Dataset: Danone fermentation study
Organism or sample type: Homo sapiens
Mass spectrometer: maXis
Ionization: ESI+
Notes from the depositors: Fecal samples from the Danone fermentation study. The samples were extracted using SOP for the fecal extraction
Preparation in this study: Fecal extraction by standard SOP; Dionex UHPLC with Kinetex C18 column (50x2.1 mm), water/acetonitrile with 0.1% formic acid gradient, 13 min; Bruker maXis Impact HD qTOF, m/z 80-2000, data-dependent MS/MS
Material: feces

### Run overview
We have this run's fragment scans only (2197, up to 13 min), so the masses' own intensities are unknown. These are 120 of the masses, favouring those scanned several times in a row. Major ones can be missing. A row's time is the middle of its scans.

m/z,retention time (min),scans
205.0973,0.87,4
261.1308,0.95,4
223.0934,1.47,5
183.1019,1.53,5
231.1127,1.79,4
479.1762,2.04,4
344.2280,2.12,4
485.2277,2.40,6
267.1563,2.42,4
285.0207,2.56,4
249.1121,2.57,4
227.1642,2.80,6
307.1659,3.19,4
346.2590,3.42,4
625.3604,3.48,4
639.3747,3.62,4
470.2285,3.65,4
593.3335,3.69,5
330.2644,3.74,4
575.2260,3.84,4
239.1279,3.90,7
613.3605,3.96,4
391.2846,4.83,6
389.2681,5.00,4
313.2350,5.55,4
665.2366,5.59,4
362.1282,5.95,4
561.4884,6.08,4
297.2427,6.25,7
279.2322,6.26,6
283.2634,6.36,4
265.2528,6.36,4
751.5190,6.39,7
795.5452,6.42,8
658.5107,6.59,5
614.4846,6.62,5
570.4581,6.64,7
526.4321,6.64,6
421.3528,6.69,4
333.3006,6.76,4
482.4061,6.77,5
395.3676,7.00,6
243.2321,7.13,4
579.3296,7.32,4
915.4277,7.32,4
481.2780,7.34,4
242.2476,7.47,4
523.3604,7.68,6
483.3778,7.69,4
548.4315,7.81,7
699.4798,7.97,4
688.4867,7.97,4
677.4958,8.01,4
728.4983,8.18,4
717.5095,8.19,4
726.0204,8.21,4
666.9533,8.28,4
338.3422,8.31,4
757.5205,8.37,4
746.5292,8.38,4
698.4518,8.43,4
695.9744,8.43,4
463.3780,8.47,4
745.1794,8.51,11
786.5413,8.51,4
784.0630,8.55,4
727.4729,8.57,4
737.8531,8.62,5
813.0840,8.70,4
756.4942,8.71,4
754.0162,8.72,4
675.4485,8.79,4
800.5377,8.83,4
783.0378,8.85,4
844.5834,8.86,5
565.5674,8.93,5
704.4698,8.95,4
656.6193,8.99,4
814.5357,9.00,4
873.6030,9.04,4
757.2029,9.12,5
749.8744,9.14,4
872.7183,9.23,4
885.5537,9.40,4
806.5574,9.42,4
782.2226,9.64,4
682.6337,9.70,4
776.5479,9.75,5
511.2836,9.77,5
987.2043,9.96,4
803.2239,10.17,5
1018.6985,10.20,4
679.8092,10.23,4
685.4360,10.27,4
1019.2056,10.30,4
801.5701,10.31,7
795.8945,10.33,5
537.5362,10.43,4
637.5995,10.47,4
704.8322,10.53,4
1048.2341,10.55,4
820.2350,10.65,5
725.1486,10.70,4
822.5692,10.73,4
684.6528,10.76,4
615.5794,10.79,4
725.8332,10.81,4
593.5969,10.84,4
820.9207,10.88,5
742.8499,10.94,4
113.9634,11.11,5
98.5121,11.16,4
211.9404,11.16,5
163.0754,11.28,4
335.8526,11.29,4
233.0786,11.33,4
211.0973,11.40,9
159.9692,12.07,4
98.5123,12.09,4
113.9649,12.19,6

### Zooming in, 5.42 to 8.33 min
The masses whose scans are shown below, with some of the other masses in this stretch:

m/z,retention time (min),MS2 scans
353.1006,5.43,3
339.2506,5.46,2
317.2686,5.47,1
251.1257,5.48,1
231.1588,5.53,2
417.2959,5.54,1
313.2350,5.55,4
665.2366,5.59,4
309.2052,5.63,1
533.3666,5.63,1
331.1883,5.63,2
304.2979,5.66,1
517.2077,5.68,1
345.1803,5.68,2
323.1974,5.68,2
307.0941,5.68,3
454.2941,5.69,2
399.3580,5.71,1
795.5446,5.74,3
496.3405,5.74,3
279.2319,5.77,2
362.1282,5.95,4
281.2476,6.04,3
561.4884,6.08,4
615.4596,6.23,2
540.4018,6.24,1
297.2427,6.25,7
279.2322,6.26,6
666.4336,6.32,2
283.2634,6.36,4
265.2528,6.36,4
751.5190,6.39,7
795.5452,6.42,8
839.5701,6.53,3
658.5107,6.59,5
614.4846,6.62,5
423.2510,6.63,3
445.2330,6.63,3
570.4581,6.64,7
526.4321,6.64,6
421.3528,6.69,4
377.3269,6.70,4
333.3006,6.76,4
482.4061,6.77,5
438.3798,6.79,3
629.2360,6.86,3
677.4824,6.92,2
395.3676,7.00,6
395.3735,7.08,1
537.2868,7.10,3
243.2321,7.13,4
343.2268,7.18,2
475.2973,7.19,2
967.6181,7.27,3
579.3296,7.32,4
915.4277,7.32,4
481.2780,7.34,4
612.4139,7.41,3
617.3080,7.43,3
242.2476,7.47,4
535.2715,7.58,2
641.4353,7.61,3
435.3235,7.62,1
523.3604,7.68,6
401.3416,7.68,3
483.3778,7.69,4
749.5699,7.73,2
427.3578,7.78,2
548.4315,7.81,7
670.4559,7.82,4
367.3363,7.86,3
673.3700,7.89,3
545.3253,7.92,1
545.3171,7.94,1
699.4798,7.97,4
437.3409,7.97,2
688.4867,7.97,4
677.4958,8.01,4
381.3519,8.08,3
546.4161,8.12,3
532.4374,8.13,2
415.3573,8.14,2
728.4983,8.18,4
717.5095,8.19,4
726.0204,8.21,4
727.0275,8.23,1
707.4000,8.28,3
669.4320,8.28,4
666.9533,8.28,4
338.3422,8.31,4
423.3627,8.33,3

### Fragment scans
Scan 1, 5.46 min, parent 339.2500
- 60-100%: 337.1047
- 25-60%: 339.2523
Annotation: Best ion formula, uncertain: C18H36NaO4+. This scan alone may not settle the call. Some main peaks are unassigned, so the spectrum may be mixed.

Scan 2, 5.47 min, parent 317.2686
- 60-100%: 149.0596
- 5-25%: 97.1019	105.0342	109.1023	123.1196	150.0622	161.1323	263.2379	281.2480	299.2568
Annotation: Ion C18H37O4+, likely [M+H]+ of C18H36O4; structure open.

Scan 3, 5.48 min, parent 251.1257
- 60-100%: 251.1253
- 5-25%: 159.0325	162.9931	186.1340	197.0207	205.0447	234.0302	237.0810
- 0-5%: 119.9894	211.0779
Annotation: Best ion formula, uncertain: C12H20NaO4+. This scan alone may not settle the call.

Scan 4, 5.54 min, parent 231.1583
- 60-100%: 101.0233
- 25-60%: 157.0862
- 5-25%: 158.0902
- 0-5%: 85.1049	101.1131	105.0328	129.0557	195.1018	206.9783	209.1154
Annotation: [M+H]+ of C12H22O4; best candidate, uncertain: Dibutyl succinate, CCCCOC(=O)CCC(=O)OCCCC. This scan alone may not settle the call.
Peak formulas, by exact mass: 157.0862: C8H13O3+ loss of C4H10O; 101.0233: C4H5O3+
Possible structures for C12H22O4 [M+H]+ (probability): Dibutyl succinate, CCCCOC(=O)CCC(=O)OCCCC (0.69); Diisobutyl succinate, CC(C)COC(=O)CCC(=O)OCC(C)C (0.04); not listed (0.27)

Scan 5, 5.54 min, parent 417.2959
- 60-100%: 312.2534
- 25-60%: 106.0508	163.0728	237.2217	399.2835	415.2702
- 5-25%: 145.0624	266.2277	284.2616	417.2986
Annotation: Best ion formula, uncertain: C21H41N2O6+.
Peak formulas, by exact mass: 417.2986: C21H41N2O6+ (precursor); 399.2835: C21H39N2O5+ loss of H2O; 312.2534: C18H34NO3+; 237.2217: C16H29O+

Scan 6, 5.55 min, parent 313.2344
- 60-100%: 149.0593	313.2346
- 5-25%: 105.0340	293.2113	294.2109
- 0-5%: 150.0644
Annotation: Best ion formula, uncertain: C16H34NaO4+. This ion alone may not settle the call.

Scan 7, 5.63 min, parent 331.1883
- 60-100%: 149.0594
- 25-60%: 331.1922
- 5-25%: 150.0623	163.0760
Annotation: Best ion formula, uncertain: C20H27O4+. This scan alone may not settle the call.
Peak formulas, by exact mass: 331.1922: C20H27O4+ (precursor); 163.0760: C10H11O2+; 149.0594: C9H9O2+

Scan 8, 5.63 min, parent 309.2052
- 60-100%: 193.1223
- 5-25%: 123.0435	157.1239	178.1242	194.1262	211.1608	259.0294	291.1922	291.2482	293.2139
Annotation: Composition C18H29O4+; not identified further. This scan alone may not settle the call.
Peak formulas, by exact mass: 193.1223: C12H17O2+; 123.0435: C7H7O2+

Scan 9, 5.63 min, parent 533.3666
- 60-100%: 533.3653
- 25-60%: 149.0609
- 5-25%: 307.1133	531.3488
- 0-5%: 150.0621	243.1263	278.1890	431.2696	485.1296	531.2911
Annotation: Unknown.

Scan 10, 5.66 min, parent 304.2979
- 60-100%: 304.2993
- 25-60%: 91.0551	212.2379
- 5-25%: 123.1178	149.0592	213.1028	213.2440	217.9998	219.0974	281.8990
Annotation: Composition C21H38N+; not identified further. This scan alone may not settle the call.

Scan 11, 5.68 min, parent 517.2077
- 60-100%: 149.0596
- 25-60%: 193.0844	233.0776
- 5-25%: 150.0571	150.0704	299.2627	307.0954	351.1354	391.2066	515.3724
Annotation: Best ion formula, uncertain: C28H29N4O6+.
Peak formulas, by exact mass: 307.0954: C19H15O4+; 233.0776: C8H13N2O6+; 193.0844: C9H11N3O2+•; 149.0596: C9H9O2+
Possible structures for C28H28N4O6 [M+H]+ (probability): CCOC(=O)c1cc2c(=O)n3ccccc3nc2n(CC2CCCO2)c1=NC(=O)c1ccc(OCC)cc1 (0.13); CCOC(=O)c1cc2c(=O)n3ccccc3nc2n(CC2CCCO2)c1=NC(=O)c1ccccc1OCC (0.04); not listed (0.83)

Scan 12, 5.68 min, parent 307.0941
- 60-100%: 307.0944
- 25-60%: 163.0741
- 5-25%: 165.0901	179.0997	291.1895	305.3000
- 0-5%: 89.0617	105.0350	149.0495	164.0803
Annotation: Best ion formula, uncertain: C17H16NaO4+.

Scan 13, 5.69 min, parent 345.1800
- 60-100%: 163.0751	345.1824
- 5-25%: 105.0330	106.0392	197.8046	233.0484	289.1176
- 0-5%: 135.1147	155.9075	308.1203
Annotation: Best ion formula, uncertain: C19H25N2O4+.
Peak formulas, by exact mass: 345.1824: C19H25N2O4+ (precursor); 289.1176: C15H17N2O4+ loss of C4H8; 163.0751: C10H11O2+; 105.0330: C7H5O+

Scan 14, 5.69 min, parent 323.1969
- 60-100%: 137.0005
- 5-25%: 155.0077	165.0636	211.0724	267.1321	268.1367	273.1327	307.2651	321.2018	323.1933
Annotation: Best ion formula, uncertain: C15H32O5P+. This scan alone may not settle the call.
Peak formulas, by exact mass: 211.0724: C7H16O5P+; 137.0005: C3H6O4P+
Possible structures for C15H31O5P [M+H]+ (probability): (1-dodecoxy-1-oxopropan-2-yl)phosphonic acid, CCCCCCCCCCCCOC(=O)C(C)P(=O)(O)O (0.16); butyl 3-dibutoxyphosphorylpropanoate, CCCCOC(=O)CCP(=O)(OCCCC)OCCCC (0.04); (3-dodecoxy-3-oxopropyl)phosphonic acid, CCCCCCCCCCCCOC(=O)CCP(=O)(O)O (0.03); butyl 3-[bis[(2-methylpropan-2-yl)oxy]phosphoryl]propanoate, CCCCOC(=O)CCP(=O)(OC(C)(C)C)OC(C)(C)C (0.03); not listed (0.74)

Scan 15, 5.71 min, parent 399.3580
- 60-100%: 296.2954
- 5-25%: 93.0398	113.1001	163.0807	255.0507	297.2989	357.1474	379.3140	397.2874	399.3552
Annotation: Ion C23H47N2O3+, likely [M+H]+ of C23H46N2O3; structure open. Likely class: Carboxylic acids and derivatives.
Peak formulas, by exact mass: 399.3552: C23H47N2O3+ (precursor); 296.2954: C19H38NO+
Possible structures for C23H46N2O3 [M+H]+ (probability): pendecamaine, CCCCCCCCCCCCCCCC(=O)NCCC[N+](C)(C)CC(=O)[O-] (0.47); not listed (0.53)

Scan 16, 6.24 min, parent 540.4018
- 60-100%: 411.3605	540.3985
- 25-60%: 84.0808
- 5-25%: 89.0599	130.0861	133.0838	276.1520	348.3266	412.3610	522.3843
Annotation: Mass differences fit C5H7NO3 to 411.3605. Fragments with one fitting formula: 89.0599 C4H9O2+, 84.0808 C5H10N+.

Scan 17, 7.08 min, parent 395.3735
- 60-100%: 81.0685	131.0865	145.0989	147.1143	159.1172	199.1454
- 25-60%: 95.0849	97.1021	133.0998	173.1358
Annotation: Fragments with one fitting formula: 159.1172 C12H15+, 95.0849 C7H11+.

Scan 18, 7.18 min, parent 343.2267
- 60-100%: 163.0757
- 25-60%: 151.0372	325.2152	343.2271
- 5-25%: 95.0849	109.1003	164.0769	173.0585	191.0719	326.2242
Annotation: Composition C22H31O3+; not identified further.
Peak formulas, by exact mass: 343.2271: C22H31O3+ (precursor); 325.2152: C22H29O2+ loss of H2O; 173.0585: C11H9O2+; 163.0757: C10H11O2+; 109.1003: C8H13+; 95.0849: C7H11+
Possible structures for C22H30O3 [M+H]+ (probability): C=CCC=CCC=CCCCCCCCc1cccc(O)c1C(=O)O (0.14); not listed (0.86)

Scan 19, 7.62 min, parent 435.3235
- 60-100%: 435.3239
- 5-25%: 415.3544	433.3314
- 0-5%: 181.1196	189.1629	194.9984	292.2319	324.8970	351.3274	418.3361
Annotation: Best ion formula, uncertain: C28H44NaO2+. This ion alone may not settle the call.

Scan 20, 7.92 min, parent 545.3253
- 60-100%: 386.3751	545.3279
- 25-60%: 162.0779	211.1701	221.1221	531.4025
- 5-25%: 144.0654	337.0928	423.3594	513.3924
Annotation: Fragments with one fitting formula: 144.0654 C6H10NO3+.

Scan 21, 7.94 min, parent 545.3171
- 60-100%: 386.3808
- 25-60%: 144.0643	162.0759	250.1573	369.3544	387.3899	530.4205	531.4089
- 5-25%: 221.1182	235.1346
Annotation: Not annotated.

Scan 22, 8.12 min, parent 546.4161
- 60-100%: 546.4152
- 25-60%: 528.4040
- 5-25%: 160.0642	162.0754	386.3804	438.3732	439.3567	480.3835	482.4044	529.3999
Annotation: Best ion formula, uncertain: C33H56NO5+.

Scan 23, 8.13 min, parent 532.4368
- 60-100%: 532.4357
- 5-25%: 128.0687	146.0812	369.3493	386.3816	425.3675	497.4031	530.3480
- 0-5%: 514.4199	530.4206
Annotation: Best ion formula, uncertain: C33H58NO4+.

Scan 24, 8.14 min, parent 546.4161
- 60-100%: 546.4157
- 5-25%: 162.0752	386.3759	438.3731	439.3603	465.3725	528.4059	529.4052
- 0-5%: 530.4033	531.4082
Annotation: Best ion formula, uncertain: C33H56NO5+.
Peak formulas, by exact mass: 546.4157: C33H56NO5+ (precursor); 528.4059: C33H54NO4+ loss of H2O; 465.3725: C32H49O2+; 438.3731: C30H48NO+; 386.3759: C27H48N+; 162.0752: C6H12NO4+
Possible structures for C33H55NO5 [M+H]+ (probability): CC(C)C(OC(=O)N(C)C)C1CC(C)C2C(O1)C(O)C1(C)C3CCC4C(C)(C)C(O)CCC45CC35CCC21C (0.14); CC(CO)NC(=O)C12CCC(C)C(C)(O)C1C1=CCC3C4(C)CCC(O)C(C)(CO)C4CCC3(C)C1(C)CC2 (0.06); not listed (0.80)

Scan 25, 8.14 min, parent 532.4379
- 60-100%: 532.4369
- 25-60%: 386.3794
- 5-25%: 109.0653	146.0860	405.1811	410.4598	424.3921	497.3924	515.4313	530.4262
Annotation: Mass differences fit C6H10O4 to 386.3794. Fragments with one fitting formula: 109.0653 C7H9O+.

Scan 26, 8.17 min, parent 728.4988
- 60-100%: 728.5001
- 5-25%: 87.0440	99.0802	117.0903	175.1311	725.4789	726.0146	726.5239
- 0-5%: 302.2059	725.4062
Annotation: Fragments with one fitting formula: 87.0440 C4H7O2+.

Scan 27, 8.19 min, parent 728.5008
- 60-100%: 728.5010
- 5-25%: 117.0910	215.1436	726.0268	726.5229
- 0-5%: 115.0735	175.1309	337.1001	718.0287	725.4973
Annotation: Fragments with one fitting formula: 117.0910 C6H13O2+.

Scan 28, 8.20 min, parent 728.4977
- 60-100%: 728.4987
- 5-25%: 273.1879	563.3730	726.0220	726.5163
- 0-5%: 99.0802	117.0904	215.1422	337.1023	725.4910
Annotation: Not annotated.

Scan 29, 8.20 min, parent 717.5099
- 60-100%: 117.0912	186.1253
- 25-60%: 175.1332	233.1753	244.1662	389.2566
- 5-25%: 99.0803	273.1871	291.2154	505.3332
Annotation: Fragments with one fitting formula: 117.0912 C6H13O2+.

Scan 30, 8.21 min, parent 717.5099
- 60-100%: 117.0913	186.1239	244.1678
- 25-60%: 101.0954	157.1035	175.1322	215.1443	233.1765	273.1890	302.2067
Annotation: Fragments with one fitting formula: 117.0913 C6H13O2+.

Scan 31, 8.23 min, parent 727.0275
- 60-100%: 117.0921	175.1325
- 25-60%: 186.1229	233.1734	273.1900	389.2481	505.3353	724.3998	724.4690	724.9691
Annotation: Unassigned.

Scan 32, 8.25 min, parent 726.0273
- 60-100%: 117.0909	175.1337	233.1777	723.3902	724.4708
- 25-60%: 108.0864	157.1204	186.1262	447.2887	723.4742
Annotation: Fragments with one fitting formula: 117.0909 C6H13O2+.

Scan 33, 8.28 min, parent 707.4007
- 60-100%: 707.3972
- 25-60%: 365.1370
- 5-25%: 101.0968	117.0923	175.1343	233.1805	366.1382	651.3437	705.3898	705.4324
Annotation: Fragments with one fitting formula: 101.0968 C6H13O+.

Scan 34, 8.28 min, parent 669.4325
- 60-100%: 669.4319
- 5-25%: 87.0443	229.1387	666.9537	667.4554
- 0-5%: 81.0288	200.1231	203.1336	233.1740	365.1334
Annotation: Fragments with one fitting formula: 87.0443 C4H7O2+.

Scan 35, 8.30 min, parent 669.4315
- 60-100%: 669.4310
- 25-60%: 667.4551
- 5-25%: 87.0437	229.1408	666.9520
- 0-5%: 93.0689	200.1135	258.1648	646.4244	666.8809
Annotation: Fragments with one fitting formula: 93.0689 C7H9+, 87.0437 C4H7O2+.

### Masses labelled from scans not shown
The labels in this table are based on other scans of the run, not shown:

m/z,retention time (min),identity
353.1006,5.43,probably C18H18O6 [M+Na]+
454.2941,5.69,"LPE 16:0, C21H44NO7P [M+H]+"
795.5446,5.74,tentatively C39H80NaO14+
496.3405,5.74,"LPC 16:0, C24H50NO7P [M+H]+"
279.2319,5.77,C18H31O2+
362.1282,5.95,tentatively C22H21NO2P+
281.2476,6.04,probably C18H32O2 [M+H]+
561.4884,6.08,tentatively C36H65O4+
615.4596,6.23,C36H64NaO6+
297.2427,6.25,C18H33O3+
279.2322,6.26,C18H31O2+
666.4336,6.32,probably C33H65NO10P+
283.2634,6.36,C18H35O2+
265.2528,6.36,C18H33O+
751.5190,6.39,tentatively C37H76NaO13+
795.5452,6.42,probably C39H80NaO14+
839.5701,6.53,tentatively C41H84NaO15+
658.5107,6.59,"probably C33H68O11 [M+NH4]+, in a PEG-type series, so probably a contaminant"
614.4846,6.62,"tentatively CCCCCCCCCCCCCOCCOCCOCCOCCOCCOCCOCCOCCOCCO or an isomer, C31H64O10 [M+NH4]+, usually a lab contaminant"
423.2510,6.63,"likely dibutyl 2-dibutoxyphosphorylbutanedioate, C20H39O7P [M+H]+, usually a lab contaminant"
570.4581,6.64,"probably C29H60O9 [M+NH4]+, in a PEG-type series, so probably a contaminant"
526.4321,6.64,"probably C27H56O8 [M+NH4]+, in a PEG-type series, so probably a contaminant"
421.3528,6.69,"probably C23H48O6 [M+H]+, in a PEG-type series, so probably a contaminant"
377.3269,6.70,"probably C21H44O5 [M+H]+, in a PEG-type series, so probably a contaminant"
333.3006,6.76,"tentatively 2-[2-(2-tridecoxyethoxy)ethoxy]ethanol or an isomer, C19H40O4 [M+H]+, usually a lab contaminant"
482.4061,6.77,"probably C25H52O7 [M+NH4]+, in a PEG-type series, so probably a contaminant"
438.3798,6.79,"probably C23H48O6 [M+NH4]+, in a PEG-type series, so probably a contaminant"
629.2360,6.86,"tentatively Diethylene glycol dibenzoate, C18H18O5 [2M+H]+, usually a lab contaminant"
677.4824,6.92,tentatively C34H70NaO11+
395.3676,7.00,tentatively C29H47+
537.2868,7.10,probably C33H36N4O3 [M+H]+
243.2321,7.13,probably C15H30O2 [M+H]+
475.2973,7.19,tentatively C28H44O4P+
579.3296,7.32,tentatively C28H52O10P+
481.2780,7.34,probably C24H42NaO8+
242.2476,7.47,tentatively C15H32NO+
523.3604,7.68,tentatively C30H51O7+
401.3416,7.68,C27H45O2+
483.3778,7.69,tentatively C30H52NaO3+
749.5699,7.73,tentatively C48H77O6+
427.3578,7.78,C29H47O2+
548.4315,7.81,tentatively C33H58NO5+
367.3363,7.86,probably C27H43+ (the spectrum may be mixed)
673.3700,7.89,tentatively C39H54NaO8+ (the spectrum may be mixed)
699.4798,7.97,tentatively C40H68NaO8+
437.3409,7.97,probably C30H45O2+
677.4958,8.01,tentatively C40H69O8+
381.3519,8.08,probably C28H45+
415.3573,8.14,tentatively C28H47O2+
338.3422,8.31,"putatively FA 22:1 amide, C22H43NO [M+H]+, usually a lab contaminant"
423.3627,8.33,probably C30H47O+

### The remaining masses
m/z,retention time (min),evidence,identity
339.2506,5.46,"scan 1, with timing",probably [M+Na]+ of the molecule that gives 317.2686 (C18H36O4)
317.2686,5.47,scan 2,probably C18H36O4 [M+H]+
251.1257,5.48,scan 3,tentatively C12H20NaO4+
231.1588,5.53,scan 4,"tentatively Dibutyl succinate, C12H22O4 [M+H]+, usually a lab contaminant"
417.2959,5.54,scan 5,tentatively C21H41N2O6+
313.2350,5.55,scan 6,tentatively C16H34NaO4+
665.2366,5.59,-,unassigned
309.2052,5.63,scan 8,probably C18H29O4+
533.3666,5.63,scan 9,unassigned
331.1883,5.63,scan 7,tentatively C20H27O4+
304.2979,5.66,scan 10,probably C21H38N+
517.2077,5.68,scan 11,tentatively C28H29N4O6+
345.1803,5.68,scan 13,tentatively C19H25N2O4+
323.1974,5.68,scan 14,tentatively C15H32O5P+
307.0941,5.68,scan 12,tentatively C17H16NaO4+
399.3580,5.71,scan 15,probably C23H46N2O3 [M+H]+
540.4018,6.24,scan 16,unassigned
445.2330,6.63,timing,"probably [M+Na]+ of the molecule that gives 423.2510 (likely dibutyl 2-dibutoxyphosphorylbutanedioate), usually a lab contaminant"
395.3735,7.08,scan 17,unassigned
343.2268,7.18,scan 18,C22H31O3+
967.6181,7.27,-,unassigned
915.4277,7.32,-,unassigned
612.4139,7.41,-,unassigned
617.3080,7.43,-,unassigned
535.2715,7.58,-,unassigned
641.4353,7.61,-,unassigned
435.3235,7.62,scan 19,tentatively C28H44NaO2+
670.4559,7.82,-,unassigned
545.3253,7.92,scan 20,unassigned
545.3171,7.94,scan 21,unassigned
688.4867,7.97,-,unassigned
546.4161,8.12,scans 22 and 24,tentatively C33H56NO5+
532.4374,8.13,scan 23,tentatively C33H58NO4+
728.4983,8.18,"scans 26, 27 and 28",unassigned
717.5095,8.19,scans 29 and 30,unassigned
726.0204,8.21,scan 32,unassigned
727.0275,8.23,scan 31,unassigned
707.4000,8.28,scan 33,unassigned
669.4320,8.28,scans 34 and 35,unassigned
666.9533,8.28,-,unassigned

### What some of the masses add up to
- At 5.47 min, 2 masses probably come from one molecule, C18H36O4: 317.2686 [M+H]+ and 339.2506 [M+Na]+.
- At 6.63 min, 2 masses probably come from one molecule, likely dibutyl 2-dibutoxyphosphorylbutanedioate (C20H39O7P), usually a lab contaminant: 423.2510 [M+H]+ and 445.2330 [M+Na]+.